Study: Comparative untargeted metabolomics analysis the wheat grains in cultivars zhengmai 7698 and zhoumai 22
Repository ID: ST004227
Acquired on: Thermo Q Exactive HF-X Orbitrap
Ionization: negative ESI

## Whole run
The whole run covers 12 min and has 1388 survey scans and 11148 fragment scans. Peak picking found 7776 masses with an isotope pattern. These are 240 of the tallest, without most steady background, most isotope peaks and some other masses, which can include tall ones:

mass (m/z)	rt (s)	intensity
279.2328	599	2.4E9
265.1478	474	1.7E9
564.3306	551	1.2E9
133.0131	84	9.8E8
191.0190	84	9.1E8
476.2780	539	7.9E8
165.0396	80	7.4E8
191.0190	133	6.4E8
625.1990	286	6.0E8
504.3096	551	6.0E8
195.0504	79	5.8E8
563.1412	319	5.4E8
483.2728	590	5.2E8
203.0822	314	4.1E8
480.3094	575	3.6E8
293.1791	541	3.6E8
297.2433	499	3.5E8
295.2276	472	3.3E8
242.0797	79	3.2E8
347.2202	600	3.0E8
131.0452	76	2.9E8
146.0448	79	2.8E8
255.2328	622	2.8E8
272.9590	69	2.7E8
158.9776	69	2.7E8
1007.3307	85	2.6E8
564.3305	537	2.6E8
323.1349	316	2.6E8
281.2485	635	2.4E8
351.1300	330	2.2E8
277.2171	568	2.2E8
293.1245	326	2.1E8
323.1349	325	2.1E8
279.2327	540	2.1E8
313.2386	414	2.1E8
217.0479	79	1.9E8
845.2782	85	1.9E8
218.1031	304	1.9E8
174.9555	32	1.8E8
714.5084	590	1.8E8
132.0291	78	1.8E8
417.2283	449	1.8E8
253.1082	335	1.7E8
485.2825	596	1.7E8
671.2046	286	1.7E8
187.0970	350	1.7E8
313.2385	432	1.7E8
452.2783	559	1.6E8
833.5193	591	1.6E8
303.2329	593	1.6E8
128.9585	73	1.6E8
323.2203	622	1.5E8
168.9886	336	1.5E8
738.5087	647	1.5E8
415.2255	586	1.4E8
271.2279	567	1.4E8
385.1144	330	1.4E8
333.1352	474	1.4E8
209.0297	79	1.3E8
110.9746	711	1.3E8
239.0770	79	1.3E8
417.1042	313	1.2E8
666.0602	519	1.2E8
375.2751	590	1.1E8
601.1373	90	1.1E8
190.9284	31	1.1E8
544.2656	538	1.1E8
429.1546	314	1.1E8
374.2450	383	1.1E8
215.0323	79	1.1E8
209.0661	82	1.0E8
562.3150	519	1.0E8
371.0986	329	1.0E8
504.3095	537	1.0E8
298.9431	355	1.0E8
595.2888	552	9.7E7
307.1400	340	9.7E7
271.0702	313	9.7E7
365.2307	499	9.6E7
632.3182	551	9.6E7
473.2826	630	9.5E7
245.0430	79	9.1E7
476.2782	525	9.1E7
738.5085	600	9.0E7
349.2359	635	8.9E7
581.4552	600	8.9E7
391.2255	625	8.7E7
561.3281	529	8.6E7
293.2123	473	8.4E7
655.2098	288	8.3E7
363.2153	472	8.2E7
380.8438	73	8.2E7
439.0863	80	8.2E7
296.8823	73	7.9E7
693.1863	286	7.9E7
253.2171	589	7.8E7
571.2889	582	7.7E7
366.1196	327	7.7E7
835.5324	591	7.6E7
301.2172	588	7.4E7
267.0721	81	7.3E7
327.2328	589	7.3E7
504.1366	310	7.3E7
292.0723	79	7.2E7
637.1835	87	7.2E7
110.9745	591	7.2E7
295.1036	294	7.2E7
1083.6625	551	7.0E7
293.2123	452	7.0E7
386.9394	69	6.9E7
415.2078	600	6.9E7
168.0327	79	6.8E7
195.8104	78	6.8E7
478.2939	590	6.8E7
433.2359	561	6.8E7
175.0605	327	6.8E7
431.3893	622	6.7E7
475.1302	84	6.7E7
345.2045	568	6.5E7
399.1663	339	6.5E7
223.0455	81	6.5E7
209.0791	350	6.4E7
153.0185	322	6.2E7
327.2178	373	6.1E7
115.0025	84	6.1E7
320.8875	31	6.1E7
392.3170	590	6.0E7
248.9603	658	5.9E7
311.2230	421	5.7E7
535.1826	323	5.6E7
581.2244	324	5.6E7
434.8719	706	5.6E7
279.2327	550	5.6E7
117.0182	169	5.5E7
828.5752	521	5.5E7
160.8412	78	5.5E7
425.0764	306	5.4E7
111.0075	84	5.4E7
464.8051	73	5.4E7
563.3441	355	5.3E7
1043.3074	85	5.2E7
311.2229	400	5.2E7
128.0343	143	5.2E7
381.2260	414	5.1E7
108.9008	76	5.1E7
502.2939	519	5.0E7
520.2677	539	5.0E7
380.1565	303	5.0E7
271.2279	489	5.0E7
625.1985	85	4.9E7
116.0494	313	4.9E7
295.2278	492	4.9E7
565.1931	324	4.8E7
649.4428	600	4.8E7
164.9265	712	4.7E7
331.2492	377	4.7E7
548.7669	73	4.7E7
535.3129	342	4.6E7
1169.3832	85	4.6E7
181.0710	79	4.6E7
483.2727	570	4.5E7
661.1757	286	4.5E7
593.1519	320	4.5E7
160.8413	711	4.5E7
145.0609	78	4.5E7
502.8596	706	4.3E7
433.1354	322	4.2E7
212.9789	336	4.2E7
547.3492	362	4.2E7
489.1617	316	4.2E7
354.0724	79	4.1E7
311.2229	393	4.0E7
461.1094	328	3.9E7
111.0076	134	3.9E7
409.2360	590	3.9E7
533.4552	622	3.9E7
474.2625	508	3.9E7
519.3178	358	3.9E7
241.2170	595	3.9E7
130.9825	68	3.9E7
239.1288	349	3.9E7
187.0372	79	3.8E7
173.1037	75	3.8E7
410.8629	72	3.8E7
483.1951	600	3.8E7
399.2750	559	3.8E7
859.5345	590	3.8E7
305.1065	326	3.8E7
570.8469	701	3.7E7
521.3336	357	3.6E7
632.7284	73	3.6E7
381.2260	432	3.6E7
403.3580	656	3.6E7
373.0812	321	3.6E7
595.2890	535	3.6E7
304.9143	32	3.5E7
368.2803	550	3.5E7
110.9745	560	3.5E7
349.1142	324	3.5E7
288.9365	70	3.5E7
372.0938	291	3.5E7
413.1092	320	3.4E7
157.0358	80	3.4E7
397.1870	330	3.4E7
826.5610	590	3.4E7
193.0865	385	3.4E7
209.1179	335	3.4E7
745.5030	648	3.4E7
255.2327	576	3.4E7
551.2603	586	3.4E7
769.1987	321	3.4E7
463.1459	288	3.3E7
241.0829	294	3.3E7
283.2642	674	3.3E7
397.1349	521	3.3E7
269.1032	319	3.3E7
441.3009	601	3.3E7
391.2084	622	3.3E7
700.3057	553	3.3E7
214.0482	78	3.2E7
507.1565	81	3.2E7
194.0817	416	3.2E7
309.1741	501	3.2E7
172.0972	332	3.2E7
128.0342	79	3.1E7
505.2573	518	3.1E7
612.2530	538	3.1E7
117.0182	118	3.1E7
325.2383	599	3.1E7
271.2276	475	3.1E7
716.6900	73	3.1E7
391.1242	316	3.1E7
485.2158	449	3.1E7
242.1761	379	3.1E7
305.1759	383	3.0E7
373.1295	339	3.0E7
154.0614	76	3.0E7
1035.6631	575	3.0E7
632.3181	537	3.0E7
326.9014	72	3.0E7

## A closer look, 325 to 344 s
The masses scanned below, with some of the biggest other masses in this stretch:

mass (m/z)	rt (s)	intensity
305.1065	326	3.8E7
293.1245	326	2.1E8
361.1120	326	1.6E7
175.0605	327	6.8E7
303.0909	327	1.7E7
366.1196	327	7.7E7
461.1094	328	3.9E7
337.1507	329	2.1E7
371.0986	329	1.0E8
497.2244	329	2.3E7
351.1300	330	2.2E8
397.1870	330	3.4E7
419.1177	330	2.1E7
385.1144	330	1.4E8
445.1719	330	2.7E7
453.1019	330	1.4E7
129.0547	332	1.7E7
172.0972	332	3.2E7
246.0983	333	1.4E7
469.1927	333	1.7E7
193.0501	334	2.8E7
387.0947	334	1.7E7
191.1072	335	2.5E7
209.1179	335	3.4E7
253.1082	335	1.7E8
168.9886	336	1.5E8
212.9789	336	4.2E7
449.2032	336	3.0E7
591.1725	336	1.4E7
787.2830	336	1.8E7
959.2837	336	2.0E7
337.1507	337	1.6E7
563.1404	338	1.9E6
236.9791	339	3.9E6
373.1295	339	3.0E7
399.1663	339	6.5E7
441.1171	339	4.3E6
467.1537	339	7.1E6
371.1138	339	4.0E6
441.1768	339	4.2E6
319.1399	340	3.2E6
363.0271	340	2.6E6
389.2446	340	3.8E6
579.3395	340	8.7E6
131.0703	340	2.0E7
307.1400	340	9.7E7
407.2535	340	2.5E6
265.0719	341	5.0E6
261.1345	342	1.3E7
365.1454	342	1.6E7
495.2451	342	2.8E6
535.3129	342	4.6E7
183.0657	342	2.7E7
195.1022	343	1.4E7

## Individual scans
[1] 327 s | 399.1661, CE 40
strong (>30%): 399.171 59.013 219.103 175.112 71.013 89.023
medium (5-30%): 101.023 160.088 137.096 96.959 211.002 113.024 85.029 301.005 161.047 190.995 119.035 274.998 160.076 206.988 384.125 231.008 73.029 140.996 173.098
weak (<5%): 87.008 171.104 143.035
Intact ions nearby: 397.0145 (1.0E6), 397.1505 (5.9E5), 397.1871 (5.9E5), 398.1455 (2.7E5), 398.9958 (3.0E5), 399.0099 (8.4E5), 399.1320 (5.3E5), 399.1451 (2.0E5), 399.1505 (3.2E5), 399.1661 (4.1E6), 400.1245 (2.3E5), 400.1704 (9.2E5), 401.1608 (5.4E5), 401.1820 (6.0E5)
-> Not annotated.

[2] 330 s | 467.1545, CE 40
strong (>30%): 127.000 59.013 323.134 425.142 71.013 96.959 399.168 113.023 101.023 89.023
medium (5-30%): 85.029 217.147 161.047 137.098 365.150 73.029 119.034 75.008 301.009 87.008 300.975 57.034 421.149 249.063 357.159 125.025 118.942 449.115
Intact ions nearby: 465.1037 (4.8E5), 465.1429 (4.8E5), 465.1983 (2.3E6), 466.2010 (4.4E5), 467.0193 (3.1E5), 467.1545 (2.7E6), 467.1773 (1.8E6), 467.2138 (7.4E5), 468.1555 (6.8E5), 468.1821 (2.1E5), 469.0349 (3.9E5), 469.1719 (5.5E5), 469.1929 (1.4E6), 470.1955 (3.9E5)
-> Reads as magnesium adduct ion (MgC18H32O10Cl-). The spectrum may be mixed.

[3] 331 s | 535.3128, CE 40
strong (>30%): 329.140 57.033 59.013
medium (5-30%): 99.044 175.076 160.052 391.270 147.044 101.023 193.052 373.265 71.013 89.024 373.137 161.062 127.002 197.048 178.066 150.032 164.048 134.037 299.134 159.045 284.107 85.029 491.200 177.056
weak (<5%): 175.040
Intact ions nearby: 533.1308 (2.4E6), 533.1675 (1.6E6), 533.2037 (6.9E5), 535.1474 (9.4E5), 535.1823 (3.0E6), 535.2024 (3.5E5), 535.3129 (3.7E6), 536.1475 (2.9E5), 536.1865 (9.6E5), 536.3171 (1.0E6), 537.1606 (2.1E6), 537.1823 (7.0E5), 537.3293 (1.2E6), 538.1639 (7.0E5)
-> No annotation. The spectrum may be mixed.

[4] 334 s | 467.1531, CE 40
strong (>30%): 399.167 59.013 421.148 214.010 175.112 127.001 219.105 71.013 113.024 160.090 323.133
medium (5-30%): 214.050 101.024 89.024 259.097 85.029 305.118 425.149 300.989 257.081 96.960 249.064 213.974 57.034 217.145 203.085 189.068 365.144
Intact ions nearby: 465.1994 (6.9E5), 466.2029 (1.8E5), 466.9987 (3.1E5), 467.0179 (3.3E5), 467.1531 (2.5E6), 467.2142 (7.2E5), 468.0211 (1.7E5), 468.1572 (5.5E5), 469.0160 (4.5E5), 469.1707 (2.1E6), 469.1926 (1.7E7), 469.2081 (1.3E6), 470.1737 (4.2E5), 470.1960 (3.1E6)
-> Unknown.

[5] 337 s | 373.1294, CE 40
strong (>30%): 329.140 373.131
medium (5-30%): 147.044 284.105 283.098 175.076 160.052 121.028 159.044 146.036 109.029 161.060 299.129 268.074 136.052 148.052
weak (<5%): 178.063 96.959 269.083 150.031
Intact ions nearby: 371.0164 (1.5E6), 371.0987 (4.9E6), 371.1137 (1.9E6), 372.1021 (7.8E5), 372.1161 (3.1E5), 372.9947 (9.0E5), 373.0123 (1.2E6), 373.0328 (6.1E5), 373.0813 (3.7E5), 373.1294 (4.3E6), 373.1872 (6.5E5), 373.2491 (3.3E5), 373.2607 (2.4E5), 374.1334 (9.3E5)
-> Composition C20H21O7-; not identified further.

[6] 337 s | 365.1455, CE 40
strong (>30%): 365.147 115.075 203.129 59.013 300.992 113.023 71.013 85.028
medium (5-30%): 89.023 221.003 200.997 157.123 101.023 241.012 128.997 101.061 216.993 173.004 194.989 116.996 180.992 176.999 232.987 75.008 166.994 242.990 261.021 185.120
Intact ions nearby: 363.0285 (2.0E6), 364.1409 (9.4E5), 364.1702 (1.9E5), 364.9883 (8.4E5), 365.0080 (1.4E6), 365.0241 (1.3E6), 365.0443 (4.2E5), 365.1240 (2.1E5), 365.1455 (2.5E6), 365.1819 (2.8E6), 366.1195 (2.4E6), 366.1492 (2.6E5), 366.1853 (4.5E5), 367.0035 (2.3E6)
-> Best ion formula, uncertain: C15H25O10-. The spectrum may be mixed.
Peak formulas, by exact mass:
  59.013 C2H3O2-
  71.013 C3H3O2-
  75.008 C2H3O3-
  85.028 C4H5O2-
  89.023 C3H5O3-
  101.023 C4H5O3-
  101.061 C5H9O2-
  113.023 C5H5O3-
  115.075 C6H11O2-
  157.123 C9H17O2-
  365.147 precursor

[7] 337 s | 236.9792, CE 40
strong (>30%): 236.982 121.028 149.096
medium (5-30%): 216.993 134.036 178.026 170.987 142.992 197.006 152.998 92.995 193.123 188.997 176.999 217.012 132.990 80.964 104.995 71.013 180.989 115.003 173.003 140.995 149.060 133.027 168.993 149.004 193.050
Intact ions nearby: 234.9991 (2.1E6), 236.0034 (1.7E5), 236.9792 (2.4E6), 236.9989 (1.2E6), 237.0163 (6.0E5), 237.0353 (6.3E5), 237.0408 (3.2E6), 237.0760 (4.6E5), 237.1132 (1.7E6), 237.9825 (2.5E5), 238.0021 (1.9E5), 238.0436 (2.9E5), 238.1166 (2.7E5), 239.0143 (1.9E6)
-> Unknown. The spectrum may be mixed.

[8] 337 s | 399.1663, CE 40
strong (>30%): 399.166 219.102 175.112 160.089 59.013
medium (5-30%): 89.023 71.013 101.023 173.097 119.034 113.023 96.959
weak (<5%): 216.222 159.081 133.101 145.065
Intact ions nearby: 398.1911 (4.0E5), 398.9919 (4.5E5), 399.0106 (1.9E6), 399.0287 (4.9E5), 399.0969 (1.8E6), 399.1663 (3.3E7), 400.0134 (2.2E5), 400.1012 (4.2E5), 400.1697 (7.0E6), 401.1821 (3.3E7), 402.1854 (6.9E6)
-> Composition C19H27O9-; not identified further.
Peak formulas, by exact mass:
  59.013 C2H3O2-
  71.013 C3H3O2-
  89.023 C3H5O3-
  101.023 C4H5O3-
  113.023 C5H5O3-
  119.034 C4H7O4-
  133.101 C10H13-
  145.065 C10H9O-
  159.081 C11H11O-
  160.089 C11H12O-•
  173.097 C12H13O-
  175.112 C12H15O-
  399.166 precursor

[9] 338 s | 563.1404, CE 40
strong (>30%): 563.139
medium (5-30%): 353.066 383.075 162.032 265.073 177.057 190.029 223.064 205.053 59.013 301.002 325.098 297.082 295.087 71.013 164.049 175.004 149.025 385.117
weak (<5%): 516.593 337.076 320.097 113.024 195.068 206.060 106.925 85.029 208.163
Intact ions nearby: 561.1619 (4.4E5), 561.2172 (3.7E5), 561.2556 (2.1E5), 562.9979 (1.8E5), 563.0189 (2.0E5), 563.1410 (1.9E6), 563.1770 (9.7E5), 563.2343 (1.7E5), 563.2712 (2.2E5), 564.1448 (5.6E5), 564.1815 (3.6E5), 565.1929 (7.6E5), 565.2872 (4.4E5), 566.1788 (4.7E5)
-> Composition C26H27O14-; not identified further.

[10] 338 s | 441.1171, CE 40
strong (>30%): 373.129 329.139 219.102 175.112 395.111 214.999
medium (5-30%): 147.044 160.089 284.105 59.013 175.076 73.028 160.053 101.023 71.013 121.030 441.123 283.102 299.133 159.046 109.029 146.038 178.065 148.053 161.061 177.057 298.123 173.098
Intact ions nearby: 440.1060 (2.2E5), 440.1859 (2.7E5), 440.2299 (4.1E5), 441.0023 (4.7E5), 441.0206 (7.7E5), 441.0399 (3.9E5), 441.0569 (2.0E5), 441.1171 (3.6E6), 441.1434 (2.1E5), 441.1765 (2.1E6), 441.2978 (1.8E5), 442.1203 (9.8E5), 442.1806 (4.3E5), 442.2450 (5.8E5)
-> Composition C21H20F3O7-; not identified further. This ion alone may not settle the call. The spectrum may be mixed.
Peak formulas, by exact mass:
  59.013 C2H3O2-
  71.013 C3H3O2-
  73.028 C3H5O2-
  101.023 C4H5O3-
  147.044 C9H7O2-
  161.061 C7H10FO3-
  173.098 C9H14FO2-
  219.102 C10H16FO4-

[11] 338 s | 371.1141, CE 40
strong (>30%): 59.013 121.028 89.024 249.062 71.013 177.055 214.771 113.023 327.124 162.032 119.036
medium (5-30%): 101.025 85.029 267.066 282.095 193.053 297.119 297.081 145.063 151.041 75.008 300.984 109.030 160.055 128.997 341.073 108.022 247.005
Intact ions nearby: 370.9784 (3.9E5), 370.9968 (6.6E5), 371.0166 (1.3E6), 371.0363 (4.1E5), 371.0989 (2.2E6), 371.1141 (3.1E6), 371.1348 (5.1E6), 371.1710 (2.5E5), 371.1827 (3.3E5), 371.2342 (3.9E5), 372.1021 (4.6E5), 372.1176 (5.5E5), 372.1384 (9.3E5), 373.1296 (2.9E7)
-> Best ion formula, uncertain: C20H19O7-. This ion alone may not settle the call. The spectrum may be mixed.
Peak formulas, by exact mass:
  59.013 C2H3O2-
  71.013 C3H3O2-
  75.008 C2H3O3-
  85.029 C4H5O2-
  89.024 C3H5O3-
  101.025 C4H5O3-
  113.023 C5H5O3-
  121.028 C7H5O2-
  162.032 C9H6O3-•
  177.055 C10H9O3- (C10H10O4 lost)

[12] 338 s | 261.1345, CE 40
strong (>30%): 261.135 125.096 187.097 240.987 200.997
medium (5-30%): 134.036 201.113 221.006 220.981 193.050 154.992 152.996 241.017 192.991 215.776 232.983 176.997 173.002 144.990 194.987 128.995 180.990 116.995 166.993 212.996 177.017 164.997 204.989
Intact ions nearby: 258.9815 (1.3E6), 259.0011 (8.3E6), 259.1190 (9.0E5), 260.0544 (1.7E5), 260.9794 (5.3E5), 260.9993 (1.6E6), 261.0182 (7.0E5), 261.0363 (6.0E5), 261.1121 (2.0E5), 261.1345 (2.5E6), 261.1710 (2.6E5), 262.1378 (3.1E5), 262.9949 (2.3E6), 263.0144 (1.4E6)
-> Neutral losses: C2H4O2 to 201.113. The spectrum may be mixed.

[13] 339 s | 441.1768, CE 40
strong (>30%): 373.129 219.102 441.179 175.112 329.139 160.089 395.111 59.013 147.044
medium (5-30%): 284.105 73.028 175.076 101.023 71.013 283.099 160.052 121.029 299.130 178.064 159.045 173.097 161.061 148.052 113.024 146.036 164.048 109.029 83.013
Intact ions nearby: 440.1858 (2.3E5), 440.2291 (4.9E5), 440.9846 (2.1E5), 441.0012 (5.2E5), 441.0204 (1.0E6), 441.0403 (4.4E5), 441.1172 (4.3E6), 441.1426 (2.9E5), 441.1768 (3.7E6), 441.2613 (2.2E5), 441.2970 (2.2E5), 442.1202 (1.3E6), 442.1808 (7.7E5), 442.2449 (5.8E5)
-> No confident match or formula. The spectrum may be mixed.

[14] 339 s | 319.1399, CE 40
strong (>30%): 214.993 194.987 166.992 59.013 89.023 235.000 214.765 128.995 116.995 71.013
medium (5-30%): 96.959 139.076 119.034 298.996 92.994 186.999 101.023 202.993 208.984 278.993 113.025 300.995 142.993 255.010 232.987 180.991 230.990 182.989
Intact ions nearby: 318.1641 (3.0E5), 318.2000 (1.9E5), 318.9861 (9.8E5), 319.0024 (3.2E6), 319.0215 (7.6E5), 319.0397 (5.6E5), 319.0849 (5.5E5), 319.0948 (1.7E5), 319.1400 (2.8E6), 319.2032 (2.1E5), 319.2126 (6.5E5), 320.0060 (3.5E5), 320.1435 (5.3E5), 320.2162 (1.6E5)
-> Composition C14H23O8-; not identified further. Some main peaks are unassigned, so the spectrum may be mixed. The spectrum may be mixed.

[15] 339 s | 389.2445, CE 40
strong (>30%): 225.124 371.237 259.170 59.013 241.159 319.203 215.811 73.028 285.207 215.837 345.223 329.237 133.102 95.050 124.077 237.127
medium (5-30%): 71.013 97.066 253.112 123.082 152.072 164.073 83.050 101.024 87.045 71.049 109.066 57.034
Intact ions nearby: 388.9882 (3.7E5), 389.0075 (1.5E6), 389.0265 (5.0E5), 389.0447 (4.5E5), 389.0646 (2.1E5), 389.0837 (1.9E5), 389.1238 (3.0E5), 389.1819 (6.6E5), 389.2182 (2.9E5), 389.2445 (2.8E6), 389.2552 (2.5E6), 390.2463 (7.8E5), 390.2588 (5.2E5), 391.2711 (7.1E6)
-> Not annotated. The spectrum may be mixed.

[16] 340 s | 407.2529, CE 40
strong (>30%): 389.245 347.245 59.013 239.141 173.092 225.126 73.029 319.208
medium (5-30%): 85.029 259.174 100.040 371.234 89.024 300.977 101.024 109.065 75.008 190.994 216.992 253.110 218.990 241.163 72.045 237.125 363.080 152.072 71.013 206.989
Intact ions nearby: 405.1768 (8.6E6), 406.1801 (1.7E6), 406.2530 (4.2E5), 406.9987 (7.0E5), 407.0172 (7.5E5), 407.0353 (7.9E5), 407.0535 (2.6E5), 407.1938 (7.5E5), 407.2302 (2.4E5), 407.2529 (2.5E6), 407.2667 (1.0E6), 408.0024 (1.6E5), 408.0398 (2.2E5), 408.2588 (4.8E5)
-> Unassigned. The spectrum may be mixed.

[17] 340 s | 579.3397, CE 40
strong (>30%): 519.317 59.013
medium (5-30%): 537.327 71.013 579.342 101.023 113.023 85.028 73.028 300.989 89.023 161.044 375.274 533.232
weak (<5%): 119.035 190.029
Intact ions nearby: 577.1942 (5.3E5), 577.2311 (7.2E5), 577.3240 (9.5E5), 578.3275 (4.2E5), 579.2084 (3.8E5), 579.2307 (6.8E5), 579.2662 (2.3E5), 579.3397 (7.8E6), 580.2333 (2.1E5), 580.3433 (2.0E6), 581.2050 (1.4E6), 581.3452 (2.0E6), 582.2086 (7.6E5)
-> Composition C28H51O12-; not identified further.
Peak formulas, by exact mass:
  59.013 C2H3O2-
  71.013 C3H3O2-
  73.028 C3H5O2-
  85.028 C4H5O2-
  89.023 C3H5O3-
  101.023 C4H5O3-
  113.023 C5H5O3-
  119.035 C4H7O4-
  161.044 C6H9O5-
  375.274 C20H39O6-

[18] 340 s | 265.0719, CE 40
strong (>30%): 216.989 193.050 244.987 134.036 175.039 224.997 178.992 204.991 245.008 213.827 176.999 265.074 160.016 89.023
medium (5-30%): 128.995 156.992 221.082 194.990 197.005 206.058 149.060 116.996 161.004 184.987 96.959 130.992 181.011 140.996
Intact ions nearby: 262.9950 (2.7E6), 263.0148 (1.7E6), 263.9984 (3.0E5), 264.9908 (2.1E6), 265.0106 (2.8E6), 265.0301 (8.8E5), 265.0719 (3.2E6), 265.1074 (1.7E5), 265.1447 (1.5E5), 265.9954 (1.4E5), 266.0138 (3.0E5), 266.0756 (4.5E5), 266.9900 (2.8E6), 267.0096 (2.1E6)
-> Composition C13H13O6-; not identified further. Possibly formed in the source. The spectrum may be mixed.

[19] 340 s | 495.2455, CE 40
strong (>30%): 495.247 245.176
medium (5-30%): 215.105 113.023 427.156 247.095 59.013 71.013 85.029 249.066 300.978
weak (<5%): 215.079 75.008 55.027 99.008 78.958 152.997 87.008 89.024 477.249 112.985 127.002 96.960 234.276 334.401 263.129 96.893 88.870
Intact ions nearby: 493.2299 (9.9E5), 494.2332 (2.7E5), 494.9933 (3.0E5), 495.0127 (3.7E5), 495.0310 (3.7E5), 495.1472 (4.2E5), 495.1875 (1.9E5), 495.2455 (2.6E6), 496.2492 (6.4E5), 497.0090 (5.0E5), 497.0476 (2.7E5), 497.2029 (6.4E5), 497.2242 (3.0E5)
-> Unknown.

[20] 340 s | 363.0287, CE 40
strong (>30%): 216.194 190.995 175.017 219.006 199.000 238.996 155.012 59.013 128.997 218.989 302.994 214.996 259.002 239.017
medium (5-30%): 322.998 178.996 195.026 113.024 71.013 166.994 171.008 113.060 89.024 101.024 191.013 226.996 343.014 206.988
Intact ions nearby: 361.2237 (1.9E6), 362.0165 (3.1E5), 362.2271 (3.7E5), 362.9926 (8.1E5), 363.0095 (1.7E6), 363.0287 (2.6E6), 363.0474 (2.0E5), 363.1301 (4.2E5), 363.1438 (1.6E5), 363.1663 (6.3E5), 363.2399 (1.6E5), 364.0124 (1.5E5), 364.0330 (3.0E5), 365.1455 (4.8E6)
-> Unassigned. The spectrum may be mixed.

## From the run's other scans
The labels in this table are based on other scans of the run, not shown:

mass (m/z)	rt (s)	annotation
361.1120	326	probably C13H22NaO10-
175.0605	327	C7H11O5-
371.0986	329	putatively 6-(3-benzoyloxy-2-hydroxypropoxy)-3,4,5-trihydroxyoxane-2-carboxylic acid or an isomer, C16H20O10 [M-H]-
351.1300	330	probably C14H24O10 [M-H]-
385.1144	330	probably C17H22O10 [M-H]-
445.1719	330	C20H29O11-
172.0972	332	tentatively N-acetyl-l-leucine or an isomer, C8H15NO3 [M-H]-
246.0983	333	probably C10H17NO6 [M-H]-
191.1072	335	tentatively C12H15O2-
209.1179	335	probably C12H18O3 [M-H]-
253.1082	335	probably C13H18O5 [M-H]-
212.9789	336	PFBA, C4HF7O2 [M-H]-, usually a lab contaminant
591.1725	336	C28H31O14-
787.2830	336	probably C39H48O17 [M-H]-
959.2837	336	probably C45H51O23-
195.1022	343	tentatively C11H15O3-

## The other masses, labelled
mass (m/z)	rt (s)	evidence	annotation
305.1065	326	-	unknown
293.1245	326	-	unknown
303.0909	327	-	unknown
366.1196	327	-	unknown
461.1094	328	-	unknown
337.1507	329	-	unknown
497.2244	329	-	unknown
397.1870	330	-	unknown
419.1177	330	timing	probably [M-H+HCOONa]- of the molecule that gives 351.1300 (C14H24O10)
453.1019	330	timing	probably [M-H+CH3COONa]- of the molecule that gives 371.0986 (C16H20O10)
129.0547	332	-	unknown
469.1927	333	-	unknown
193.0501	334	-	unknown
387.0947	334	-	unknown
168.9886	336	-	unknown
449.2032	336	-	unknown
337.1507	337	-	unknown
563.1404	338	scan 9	probably C26H27O14-
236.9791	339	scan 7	unknown
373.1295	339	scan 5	probably C20H21O7-
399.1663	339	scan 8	C19H27O9-
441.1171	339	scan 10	probably C21H20F3O7- (the spectrum may be mixed)
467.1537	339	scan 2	probably a magnesium adduct ion
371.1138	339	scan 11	tentatively C20H19O7- (the spectrum may be mixed)
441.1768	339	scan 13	unknown
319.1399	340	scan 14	probably C14H23O8- (the spectrum may be mixed)
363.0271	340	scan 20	unknown
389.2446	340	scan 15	unknown
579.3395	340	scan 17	C28H51O12-
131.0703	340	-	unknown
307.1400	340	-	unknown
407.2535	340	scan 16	unknown
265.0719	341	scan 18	probably C13H13O6- (the spectrum may be mixed)
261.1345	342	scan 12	unknown
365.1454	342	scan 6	tentatively C15H25O10- (the spectrum may be mixed)
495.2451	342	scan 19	unknown
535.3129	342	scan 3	unknown
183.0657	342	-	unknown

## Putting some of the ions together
- At 329 s, 2 masses probably come from one molecule, putatively 6-(3-benzoyloxy-2-hydroxypropoxy)-3,4,5-trihydroxyoxane-2-carboxylic acid or an isomer (C16H20O10): 371.0986 [M-H]- and 453.1019 [M-H+CH3COONa]-.
- At 330 s, 2 masses probably come from one molecule, C14H24O10: 351.1300 [M-H]- and 419.1177 [M-H+HCOONa]-.